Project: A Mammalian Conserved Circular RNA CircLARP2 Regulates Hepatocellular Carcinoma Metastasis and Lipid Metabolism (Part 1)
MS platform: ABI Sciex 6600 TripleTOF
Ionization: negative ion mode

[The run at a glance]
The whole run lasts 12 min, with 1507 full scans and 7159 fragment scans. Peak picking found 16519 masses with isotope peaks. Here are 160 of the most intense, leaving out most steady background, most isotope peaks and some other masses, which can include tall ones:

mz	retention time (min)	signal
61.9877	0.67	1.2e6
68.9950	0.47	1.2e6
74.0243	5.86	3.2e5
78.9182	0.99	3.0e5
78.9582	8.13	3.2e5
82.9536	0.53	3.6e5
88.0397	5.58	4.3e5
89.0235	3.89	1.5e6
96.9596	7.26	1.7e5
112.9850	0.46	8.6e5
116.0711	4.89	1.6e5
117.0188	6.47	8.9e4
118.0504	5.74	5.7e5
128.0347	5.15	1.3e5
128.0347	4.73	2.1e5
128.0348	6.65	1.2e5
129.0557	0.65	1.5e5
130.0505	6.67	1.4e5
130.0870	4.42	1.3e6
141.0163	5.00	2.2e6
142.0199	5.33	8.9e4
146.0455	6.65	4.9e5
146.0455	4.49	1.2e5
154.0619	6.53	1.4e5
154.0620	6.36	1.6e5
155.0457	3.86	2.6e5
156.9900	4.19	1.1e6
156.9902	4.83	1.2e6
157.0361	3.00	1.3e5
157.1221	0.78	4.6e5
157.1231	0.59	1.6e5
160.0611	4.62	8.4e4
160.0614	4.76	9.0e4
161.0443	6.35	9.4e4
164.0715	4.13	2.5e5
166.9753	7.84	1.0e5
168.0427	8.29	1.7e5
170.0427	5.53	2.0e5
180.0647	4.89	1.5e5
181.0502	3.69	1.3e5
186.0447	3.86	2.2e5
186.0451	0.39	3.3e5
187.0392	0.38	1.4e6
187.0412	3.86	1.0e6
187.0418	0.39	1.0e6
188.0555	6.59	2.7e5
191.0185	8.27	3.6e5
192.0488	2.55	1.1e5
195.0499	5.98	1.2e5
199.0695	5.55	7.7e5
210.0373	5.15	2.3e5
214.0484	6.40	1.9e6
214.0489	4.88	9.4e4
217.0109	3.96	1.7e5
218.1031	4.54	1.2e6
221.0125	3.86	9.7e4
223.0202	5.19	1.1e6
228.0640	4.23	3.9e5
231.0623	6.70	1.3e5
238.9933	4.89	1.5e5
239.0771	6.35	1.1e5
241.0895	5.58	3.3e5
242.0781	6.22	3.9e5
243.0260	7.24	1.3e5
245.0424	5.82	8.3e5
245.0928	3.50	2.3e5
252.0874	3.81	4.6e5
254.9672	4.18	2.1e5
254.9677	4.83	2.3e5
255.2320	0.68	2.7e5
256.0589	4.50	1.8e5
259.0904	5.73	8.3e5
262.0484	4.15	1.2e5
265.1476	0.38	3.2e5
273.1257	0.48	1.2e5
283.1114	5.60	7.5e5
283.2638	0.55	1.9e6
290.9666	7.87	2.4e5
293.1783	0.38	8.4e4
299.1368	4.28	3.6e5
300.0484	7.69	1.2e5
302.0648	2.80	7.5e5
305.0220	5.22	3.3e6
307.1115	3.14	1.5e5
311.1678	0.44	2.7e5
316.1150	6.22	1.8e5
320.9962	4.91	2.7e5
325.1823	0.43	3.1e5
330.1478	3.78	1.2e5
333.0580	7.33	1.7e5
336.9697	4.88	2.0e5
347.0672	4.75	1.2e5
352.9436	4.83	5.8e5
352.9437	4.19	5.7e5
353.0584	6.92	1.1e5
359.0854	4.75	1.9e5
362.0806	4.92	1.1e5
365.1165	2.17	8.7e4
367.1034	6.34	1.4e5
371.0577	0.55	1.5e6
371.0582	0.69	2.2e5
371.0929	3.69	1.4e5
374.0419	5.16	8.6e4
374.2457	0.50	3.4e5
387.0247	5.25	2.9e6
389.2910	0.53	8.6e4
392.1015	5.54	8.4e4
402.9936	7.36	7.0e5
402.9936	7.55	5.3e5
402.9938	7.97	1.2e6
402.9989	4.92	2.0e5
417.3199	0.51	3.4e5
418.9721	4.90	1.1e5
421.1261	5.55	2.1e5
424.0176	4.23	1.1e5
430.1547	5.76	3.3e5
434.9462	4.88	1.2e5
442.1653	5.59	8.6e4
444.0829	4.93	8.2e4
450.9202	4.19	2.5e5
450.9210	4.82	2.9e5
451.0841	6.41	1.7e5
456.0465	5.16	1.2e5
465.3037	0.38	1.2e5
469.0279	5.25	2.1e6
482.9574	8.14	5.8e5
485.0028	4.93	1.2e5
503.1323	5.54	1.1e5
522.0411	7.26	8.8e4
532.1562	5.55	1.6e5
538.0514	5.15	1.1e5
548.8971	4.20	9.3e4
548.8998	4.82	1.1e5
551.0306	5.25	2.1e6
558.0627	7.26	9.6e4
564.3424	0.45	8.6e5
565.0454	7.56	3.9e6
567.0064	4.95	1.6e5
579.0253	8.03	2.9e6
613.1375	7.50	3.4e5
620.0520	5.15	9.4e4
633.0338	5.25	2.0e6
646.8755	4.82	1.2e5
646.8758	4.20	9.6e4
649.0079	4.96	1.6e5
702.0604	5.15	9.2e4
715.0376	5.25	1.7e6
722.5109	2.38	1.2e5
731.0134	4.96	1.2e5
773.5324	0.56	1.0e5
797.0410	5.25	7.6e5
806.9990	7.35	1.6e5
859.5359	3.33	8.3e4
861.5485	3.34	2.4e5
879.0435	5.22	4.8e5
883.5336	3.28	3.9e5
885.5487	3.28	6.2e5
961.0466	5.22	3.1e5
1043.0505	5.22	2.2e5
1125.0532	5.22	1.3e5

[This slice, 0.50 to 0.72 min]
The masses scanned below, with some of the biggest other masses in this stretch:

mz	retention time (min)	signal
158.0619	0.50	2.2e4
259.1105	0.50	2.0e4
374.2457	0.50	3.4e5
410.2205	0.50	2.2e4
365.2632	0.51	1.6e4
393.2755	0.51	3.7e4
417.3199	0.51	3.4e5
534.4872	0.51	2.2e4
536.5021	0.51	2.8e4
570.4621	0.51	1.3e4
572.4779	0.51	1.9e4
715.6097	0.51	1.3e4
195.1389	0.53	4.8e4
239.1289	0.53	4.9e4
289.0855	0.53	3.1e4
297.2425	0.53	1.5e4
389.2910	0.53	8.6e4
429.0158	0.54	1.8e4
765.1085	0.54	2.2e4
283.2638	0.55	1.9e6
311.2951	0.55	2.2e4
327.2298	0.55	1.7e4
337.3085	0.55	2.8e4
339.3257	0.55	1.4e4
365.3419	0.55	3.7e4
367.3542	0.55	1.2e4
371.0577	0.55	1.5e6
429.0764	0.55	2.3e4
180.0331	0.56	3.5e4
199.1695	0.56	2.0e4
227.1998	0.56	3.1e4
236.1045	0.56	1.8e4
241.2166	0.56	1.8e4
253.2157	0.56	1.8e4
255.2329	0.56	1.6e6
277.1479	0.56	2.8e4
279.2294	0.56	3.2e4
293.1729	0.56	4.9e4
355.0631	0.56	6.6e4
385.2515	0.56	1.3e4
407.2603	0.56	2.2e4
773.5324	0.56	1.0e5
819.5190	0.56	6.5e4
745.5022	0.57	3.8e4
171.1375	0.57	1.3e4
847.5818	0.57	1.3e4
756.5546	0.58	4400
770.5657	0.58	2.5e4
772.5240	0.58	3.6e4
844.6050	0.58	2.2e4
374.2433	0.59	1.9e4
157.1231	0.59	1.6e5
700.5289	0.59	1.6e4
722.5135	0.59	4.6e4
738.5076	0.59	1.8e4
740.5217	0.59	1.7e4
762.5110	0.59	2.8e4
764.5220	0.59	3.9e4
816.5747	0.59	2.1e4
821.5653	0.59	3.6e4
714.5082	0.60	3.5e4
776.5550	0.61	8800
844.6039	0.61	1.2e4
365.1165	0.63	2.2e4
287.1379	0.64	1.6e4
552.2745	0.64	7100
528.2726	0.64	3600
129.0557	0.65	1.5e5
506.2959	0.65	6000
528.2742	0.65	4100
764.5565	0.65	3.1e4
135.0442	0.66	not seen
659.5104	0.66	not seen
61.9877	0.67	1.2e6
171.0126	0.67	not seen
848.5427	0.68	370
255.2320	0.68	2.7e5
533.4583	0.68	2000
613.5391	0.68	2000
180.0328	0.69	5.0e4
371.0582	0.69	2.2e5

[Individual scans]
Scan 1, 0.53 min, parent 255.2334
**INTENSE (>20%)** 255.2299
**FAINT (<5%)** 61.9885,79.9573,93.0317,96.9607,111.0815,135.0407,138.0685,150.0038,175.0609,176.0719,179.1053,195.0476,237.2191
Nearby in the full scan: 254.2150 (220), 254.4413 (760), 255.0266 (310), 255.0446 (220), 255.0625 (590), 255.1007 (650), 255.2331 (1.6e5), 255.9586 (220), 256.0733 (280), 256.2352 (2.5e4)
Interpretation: Ion formula probably C16H31O2-. May be an in-source fragment.

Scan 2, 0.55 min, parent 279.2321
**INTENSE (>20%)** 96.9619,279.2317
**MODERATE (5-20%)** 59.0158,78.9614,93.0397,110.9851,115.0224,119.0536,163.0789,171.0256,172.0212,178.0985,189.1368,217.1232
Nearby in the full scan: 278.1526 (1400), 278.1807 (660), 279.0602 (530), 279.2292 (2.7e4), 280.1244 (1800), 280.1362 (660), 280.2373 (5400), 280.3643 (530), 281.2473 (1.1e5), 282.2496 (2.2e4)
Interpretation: Ion formula probably C18H31O2-. A better scan would help confirm this.

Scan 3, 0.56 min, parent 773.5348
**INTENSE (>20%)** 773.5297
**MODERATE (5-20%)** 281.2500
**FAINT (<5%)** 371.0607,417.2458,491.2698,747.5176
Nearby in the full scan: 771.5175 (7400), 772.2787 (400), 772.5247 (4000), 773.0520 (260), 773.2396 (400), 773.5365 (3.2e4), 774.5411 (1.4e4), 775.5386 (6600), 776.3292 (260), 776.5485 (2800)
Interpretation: Likely formula C42H79O10P ([M-H]-, ion C42H78O10P-). Class: Glycerophospholipids.
Assigned peaks: 281.2500 = C18H33O2-; 747.5176 = C40H76O10P- (C2H2 lost); 773.5297 = C42H78O10P- precursor

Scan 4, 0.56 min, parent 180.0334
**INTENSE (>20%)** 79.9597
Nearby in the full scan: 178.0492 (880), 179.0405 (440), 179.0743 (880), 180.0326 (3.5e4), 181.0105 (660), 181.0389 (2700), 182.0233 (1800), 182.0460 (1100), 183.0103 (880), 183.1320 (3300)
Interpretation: Composition C5H10NO4S-; not identified further. A better scan would help confirm this. Much of the strong signal is not assigned to this ion.

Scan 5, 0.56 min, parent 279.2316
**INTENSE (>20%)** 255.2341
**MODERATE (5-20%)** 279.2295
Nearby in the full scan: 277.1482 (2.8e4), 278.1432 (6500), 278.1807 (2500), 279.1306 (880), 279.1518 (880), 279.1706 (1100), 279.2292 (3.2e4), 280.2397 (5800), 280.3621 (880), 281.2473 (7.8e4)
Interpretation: Composition C18H31O2-; not identified further. May be an in-source fragment.

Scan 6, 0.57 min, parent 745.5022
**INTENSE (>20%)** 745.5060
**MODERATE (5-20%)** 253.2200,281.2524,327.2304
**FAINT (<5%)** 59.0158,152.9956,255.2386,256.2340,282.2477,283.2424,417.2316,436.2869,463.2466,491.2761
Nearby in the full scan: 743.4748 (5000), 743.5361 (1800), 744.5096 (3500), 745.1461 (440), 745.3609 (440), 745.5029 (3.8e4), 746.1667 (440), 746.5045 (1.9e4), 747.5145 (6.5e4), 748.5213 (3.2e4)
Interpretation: Composition C40H74O10P-; not identified further. A better scan would help confirm this.

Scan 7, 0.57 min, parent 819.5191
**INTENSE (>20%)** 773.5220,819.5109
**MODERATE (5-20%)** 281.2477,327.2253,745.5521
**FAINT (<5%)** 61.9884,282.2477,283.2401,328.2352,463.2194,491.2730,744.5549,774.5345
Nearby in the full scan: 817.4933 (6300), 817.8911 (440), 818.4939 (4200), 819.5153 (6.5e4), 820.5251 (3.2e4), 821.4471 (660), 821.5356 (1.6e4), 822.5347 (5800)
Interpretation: Ion formula probably C46H76O10P-. The call may need more than this one scan.

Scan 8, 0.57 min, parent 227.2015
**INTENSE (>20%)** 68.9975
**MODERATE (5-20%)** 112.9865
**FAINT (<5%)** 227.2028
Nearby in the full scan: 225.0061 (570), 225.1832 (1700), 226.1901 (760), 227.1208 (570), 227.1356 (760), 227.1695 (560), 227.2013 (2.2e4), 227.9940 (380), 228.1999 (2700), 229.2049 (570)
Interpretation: Likely formula C14H28O2 ([M-H]-, ion C14H27O2-).

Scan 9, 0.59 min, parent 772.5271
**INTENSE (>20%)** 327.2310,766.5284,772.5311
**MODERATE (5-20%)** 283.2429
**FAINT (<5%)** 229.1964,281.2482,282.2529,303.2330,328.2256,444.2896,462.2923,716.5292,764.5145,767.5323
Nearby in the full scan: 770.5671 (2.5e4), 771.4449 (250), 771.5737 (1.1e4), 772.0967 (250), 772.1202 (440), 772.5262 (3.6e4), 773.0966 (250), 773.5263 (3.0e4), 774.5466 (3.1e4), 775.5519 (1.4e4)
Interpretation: Ion formula probably C45H75NO7P-.
Assigned peaks: 281.2482 = C18H33O2-; 283.2429 = C21H31-; 303.2330 = C20H31O2-; 772.5311 = C45H75NO7P- precursor

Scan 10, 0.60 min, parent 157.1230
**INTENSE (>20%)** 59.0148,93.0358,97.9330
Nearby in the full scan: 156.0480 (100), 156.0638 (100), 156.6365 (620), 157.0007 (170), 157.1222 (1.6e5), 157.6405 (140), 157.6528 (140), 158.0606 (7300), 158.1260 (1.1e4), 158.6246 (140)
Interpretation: Likely formula C9H18O2 ([M-H]-, ion C9H17O2-).
Assigned peaks: 59.0148 = C2H3O2- (C7H14 lost)

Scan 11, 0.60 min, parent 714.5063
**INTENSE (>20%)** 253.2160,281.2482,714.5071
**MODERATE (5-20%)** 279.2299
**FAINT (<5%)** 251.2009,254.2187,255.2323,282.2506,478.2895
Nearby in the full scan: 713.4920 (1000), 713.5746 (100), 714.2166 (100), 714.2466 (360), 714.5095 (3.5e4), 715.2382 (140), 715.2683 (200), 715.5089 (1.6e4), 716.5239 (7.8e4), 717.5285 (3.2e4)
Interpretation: Level 3: PE 16:1_18:1 | C39H74NO8P | [M-H]-.
Assigned peaks: 253.2160 = C16H29O2-; 255.2323 = C16H31O2-; 279.2299 = C18H31O2-; 281.2482 = C18H33O2-; 478.2895 = C23H45NO7P-; 714.5071 = C39H73NO8P- precursor

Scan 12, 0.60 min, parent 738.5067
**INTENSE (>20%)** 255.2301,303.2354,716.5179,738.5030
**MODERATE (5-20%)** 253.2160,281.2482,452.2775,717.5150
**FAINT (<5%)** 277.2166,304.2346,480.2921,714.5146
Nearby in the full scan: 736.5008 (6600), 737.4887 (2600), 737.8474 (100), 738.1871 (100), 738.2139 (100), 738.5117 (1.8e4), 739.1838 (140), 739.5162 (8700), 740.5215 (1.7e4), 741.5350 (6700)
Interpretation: phosphatidylethanolamine; PE 16:0_20:4; C41H74NO8P; [M-H]-.
Assigned peaks: 253.2160 = C16H29O2-; 255.2301 = C16H31O2-; 281.2482 = C18H33O2-; 452.2775 = C21H43NO7P-; 738.5030 = C41H73NO8P- precursor

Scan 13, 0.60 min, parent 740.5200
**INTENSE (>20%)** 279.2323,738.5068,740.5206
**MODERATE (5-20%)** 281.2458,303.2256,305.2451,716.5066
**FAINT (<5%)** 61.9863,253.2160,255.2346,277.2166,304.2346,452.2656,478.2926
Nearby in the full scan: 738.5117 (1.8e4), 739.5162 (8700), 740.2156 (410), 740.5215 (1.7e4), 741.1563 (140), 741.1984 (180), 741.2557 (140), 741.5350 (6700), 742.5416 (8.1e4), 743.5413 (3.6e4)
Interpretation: phosphatidylethanolamine; PE 18:1_18:2; C41H76NO8P; [M-H]-.
Assigned peaks: 253.2160 = C16H29O2-; 277.2166 = C18H29O2-; 279.2323 = C18H31O2-; 281.2458 = C18H33O2-; 305.2451 = C20H33O2-; 478.2926 = C23H45NO7P-; 740.5206 = C41H75NO8P- precursor

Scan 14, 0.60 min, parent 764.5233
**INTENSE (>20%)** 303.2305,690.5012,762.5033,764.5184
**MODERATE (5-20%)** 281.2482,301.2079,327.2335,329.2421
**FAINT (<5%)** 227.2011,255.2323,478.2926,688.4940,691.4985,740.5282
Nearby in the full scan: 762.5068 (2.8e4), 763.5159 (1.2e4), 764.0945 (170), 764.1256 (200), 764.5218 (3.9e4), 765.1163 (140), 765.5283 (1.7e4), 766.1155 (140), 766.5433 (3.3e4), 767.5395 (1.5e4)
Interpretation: A weak lead: PE 38:5, C43H76NO8P, [M-H]-. A better scan would help confirm this.
Assigned peaks: 227.2011 = C14H27O2-; 255.2323 = C16H31O2-; 281.2482 = C18H33O2-; 303.2305 = C20H31O2-; 327.2335 = C22H31O2-; 478.2926 = C23H45NO7P-; 688.4940 = C37H71NO8P- (C6H4 lost); 764.5184 = C43H75NO8P- precursor

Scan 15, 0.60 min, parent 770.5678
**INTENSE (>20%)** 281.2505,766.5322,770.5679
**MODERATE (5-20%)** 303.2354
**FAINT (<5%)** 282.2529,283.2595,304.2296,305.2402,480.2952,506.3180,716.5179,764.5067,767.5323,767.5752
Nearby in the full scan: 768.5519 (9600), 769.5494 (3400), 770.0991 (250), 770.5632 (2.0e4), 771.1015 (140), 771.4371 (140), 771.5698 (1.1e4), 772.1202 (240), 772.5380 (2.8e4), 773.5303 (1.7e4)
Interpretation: Ion formula probably C43H81NO8P-.

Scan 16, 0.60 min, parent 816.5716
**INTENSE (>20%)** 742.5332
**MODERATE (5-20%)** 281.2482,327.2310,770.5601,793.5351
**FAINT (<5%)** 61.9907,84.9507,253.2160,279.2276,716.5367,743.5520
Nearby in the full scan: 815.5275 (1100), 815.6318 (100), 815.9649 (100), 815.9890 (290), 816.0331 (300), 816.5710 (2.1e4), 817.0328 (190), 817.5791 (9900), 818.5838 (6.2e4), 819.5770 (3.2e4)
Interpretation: Composition C44H83NO10P-; not identified further. Class: Glycerophospholipids.
Assigned peaks: 253.2160 = C16H29O2-; 281.2482 = C18H33O2-; 742.5332 = C41H77NO8P- (C3H6O2 lost)

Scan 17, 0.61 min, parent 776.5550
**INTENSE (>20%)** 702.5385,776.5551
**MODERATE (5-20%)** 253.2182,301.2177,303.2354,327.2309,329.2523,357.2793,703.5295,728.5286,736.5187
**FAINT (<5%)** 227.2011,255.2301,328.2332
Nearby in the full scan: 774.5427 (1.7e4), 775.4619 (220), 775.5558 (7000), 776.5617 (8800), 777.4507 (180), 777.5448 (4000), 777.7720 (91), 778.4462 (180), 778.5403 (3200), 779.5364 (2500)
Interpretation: Ion formula probably C45H77NO7P-. The selected precursor is its M+2 isotope peak.

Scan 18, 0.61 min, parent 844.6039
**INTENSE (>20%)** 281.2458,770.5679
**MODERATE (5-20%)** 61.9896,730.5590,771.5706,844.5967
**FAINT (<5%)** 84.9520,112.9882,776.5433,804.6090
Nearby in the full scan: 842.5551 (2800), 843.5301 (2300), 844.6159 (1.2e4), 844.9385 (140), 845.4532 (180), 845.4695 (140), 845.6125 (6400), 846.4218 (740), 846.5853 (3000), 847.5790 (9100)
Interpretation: Lipid: PC 18:1_18:1 (C44H84NO8P, [M+CH3COO]-).
Assigned peaks: 112.9882 = C4HO4-; 281.2458 = C18H33O2-; 770.5679 = C43H81NO8P- (C3H6O2 lost); 776.5433 = C41H79NO10P- (C5H8 lost); 844.5967 = C46H87NO10P- precursor

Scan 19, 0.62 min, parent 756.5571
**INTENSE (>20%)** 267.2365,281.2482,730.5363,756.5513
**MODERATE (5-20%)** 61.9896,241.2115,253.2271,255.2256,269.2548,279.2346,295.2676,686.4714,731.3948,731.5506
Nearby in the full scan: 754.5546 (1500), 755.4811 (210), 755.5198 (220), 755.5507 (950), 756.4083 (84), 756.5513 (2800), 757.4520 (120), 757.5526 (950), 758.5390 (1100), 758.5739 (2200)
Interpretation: Ion formula probably C42H79NO8P-.
Assigned peaks: 281.2482 = C18H33O2-; 686.4714 = C37H69NO8P- (C5H10 lost); 730.5363 = C40H77NO8P- (C2H2 lost); 756.5513 = C42H79NO8P- precursor

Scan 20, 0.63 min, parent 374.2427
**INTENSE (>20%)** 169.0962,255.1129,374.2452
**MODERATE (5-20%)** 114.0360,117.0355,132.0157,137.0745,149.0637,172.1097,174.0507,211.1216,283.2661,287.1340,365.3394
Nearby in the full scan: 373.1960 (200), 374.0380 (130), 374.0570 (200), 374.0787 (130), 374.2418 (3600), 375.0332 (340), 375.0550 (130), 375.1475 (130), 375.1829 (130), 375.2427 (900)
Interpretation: Ion formula probably C19H37NO4P-. May be an in-source fragment.

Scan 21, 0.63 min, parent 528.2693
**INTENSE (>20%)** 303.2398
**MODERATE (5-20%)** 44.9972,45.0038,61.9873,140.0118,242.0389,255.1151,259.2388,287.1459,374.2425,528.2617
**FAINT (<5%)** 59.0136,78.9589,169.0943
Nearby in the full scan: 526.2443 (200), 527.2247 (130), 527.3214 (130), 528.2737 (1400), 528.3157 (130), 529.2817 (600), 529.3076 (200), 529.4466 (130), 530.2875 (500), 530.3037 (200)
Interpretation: Ion formula probably C26H43NO8P-. Class: Glycerophospholipids. A better scan would help confirm this.
Assigned peaks: 44.9972 = CHO2-; 140.0118 = C2H7NO4P-; 374.2425 = C19H37NO4P- (C7H6O4 lost)

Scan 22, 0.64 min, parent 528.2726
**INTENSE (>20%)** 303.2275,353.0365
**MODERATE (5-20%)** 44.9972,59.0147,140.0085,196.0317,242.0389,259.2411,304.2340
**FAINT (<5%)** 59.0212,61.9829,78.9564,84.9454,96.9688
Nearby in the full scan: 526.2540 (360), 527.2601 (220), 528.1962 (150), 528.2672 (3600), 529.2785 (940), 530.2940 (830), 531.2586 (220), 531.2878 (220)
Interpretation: Likely formula C24H46NO8P ([M+Na-2H]-, ion C24H44NNaO8P-). Class: Glycerophospholipids. Another ion of the same compound would help confirm this.
Assigned peaks: 44.9972 = CHO2-; 59.0147 = C2H3O2-; 96.9688 = H2O4P-; 303.2275 = C18H32NaO2-

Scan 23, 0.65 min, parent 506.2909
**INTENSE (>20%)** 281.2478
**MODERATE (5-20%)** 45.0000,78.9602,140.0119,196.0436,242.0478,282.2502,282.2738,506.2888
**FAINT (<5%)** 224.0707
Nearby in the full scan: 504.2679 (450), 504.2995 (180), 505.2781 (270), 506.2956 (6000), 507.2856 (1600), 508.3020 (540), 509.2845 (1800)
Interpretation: Likely formula C24H46NO8P ([M-H]-, ion C24H45NO8P-). Class: Glycerophospholipids.
Assigned peaks: 78.9602 = O3P-; 140.0119 = C2H7NO4P-; 281.2478 = C18H33O2-; 506.2888 = C24H45NO8P- precursor
Possible structures for C24H46NO8P [M-H]- (probability): CCCCCCCCC=CCCCCCCCC(=O)OCC(COP(=O)(O)OCCN)OC=O (in silico), p=0.15; CCCCCCCCC=CCCCCCCCC(=O)OC(COC=O)COP(=O)(O)OCCN (in silico), p=0.08; something else, p=0.77

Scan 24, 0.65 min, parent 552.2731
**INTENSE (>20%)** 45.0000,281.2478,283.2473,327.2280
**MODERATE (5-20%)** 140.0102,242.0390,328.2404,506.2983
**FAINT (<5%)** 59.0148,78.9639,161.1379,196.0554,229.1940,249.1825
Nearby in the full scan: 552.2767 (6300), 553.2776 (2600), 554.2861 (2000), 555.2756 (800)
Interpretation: Candidate ion formulas, none certain: C27H42N3O7S-, score 0.09. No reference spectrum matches.

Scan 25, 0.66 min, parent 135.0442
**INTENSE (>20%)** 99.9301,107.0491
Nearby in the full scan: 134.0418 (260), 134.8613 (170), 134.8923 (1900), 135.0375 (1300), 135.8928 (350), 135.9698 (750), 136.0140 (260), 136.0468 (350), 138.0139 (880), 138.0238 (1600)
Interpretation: Composition C8H7O2-; not identified further. A better scan would help confirm this.

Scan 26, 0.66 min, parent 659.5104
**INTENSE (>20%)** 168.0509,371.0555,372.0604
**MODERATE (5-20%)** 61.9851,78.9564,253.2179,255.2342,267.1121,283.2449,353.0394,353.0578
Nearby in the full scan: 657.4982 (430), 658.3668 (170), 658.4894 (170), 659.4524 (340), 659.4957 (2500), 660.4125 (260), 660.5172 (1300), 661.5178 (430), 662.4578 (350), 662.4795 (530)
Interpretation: Ion formula probably C36H72N2O6P-. A better scan would help confirm this.

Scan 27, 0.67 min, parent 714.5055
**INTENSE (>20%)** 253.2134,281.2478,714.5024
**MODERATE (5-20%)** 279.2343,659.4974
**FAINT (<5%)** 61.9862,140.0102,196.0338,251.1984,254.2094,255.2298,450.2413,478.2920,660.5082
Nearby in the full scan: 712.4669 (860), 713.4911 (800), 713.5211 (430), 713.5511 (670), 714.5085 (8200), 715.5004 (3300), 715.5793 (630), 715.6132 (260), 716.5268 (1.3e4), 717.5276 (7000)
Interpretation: phosphatidylethanolamine; PE 16:1_18:1; C39H74NO8P; [M-H]-.
Assigned peaks: 140.0102 = C2H7NO4P-; 251.1984 = C16H27O2-; 254.2094 = C15H28NO2-; 255.2298 = C16H31O2-; 279.2343 = C18H31O2-; 281.2478 = C18H33O2-; 478.2920 = C23H45NO7P-; 659.4974 = C37H72O7P- (C2HNO lost); 714.5024 = C39H73NO8P- precursor

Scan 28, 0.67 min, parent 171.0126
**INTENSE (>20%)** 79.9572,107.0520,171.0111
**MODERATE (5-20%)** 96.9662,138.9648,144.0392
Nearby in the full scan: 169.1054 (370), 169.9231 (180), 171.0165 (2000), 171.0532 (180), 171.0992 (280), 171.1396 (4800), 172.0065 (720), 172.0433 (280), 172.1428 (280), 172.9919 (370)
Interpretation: [M-H]- of C7H8O3S, probably p-Toluenesulfonic acid, Cc1ccc(S(=O)(=O)O)cc1. Class: Benzene and substituted derivatives. A better scan would help confirm this.
Possible structures for C7H8O3S [M-H]- (probability): p-Toluenesulfonic acid, Cc1ccc(S(=O)(=O)O)cc1, p=0.78; 2-Methylbenzenesulfonic acid, Cc1ccccc1S(=O)(=O)O, p=0.04; something else, p=0.18

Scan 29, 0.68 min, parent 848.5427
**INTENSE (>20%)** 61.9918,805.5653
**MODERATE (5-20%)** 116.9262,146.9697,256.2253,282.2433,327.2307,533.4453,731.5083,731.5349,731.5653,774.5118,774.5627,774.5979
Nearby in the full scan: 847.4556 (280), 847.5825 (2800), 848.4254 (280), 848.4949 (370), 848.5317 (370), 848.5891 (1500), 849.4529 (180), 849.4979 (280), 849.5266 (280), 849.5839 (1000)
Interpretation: Ion formula probably C47H79NO10P-.
Assigned peaks: 256.2253 = C15H30NO2-; 282.2433 = C17H32NO2-; 731.5349 = C44H76O6P- (C3H3NO4 lost)

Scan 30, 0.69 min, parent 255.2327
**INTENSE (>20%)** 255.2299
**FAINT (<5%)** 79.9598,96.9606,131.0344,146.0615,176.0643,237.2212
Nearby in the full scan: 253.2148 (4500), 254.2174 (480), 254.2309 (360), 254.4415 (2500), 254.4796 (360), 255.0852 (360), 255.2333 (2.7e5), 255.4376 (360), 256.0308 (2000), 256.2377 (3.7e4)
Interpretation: Composition C16H31O2-; not identified further. May be an in-source fragment.

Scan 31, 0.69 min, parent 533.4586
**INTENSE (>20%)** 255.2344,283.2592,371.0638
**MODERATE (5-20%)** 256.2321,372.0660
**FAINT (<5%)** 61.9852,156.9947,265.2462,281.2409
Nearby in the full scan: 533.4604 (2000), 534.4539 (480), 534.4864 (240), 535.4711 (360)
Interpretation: Ion formula probably C34H61O4-. A better scan would help confirm this. Much of the strong signal is not assigned to this ion.

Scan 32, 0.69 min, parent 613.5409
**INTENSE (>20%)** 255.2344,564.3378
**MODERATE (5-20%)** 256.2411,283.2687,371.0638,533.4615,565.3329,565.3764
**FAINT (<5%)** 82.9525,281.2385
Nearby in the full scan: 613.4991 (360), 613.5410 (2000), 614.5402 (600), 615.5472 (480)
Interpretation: Ion formula probably C37H73O6-. Much of the strong signal is not assigned to this ion.

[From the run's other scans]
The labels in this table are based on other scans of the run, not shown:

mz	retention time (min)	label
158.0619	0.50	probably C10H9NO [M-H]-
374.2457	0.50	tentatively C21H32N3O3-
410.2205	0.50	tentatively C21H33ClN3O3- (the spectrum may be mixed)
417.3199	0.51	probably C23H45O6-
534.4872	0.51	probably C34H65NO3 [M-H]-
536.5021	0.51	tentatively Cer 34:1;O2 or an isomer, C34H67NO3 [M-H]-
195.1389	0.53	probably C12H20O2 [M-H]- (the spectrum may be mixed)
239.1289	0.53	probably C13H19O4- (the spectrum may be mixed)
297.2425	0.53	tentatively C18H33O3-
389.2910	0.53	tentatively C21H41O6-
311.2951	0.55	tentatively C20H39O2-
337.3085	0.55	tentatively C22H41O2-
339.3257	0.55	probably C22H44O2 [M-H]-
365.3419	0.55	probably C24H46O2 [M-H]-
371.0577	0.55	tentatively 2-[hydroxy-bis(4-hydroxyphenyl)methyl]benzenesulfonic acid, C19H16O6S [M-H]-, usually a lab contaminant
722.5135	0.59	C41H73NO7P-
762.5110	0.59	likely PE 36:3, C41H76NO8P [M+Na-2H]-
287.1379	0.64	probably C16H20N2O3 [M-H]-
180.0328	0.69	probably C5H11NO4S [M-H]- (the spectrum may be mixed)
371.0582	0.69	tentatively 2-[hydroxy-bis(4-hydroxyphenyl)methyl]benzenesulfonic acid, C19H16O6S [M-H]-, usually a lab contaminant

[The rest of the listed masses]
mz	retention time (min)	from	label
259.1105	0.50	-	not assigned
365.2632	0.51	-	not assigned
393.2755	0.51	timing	probably [M+Cl]- of the molecule that gives 417.3199 (C21H42O4)
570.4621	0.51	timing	probably [M+Cl]- of the molecule that gives 534.4872 (C34H65NO3)
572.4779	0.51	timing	probably [M+Cl]- of the molecule that gives 536.5021 (tentatively Cer 34:1;O2 or an isomer)
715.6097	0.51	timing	probably [2M-H]- of the molecule that gives 417.3199 (C21H42O4)
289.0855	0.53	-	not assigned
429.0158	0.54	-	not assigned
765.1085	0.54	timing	probably [2M+Na-2H]- of the molecule that gives 371.0577 (C19H16O6S), usually a lab contaminant
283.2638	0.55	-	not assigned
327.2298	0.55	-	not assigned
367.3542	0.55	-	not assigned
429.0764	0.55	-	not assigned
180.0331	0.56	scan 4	probably C5H10NO4S- (the spectrum may be mixed)
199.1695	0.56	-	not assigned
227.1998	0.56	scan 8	probably C14H28O2 [M-H]-
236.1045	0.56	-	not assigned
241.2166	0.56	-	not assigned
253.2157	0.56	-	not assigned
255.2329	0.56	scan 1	tentatively C16H31O2-
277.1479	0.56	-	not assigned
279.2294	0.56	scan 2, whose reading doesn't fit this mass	not assigned
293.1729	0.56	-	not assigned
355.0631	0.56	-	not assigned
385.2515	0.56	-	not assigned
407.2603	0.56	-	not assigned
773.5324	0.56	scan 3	probably C42H79O10P [M-H]-
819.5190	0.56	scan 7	tentatively C46H76O10P-
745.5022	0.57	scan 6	probably C40H74O10P-
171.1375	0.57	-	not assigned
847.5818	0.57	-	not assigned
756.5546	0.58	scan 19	tentatively C42H79NO8P-
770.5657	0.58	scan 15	tentatively C43H81NO8P-
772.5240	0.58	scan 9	tentatively C45H75NO7P-
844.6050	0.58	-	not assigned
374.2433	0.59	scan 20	tentatively C19H37NO4P-
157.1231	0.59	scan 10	probably C9H18O2 [M-H]-
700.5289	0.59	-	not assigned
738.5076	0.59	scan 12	PE 16:0_20:4, C41H74NO8P [M-H]-
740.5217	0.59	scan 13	PE 18:1_18:2, C41H76NO8P [M-H]-
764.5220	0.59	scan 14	tentatively PE 38:5, C43H76NO8P [M-H]-
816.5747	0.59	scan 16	C44H83NO10P-
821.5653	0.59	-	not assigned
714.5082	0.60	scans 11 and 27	PE 16:1_18:1, C39H74NO8P [M-H]-
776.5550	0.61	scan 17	perhaps an isotope peak of C45H77NO7P-
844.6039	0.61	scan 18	PC 18:1_18:1, C44H84NO8P [M+CH3COO]-
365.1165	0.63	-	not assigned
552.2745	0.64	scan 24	not assigned
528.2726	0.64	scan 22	probably C24H46NO8P [M+Na-2H]-
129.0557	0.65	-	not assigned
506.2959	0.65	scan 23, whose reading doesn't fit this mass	not assigned
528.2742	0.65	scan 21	tentatively C26H43NO8P-
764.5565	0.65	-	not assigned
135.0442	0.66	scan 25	probably C8H7O2- (not in the survey scan, so doubtful)
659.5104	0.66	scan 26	tentatively C36H72N2O6P- (not in the survey scan, so doubtful)
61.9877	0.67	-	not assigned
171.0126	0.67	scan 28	likely p-Toluenesulfonic acid, C7H8O3S [M-H]-, usually a lab contaminant (not in the survey scan, so doubtful)
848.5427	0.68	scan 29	tentatively C47H79NO10P-
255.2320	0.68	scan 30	probably C16H31O2-
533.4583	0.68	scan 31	tentatively C34H61O4- (the spectrum may be mixed)
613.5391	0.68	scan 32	tentatively C37H73O6- (the spectrum may be mixed)

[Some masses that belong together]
- At 0.51 min, 2 masses probably come from one molecule, tentatively Cer 34:1;O2 or an isomer (C34H67NO3): 536.5021 [M-H]- and 572.4779 [M+Cl]-.
- At 0.51 min, 2 masses probably come from one molecule, C34H65NO3: 534.4872 [M-H]- and 570.4621 [M+Cl]-.
- At 0.51 min, 3 masses probably come from one molecule, C21H42O4: 417.3199 [M+CH3COO]-, 393.2755 [M+Cl]- and 715.6097 [2M-H]-.
- At 0.55 min, 2 masses probably come from one molecule, tentatively 2-[hydroxy-bis(4-hydroxyphenyl)methyl]benzenesulfonic acid (C19H16O6S), usually a lab contaminant: 371.0577 [M-H]- and 765.1085 [2M+Na-2H]-.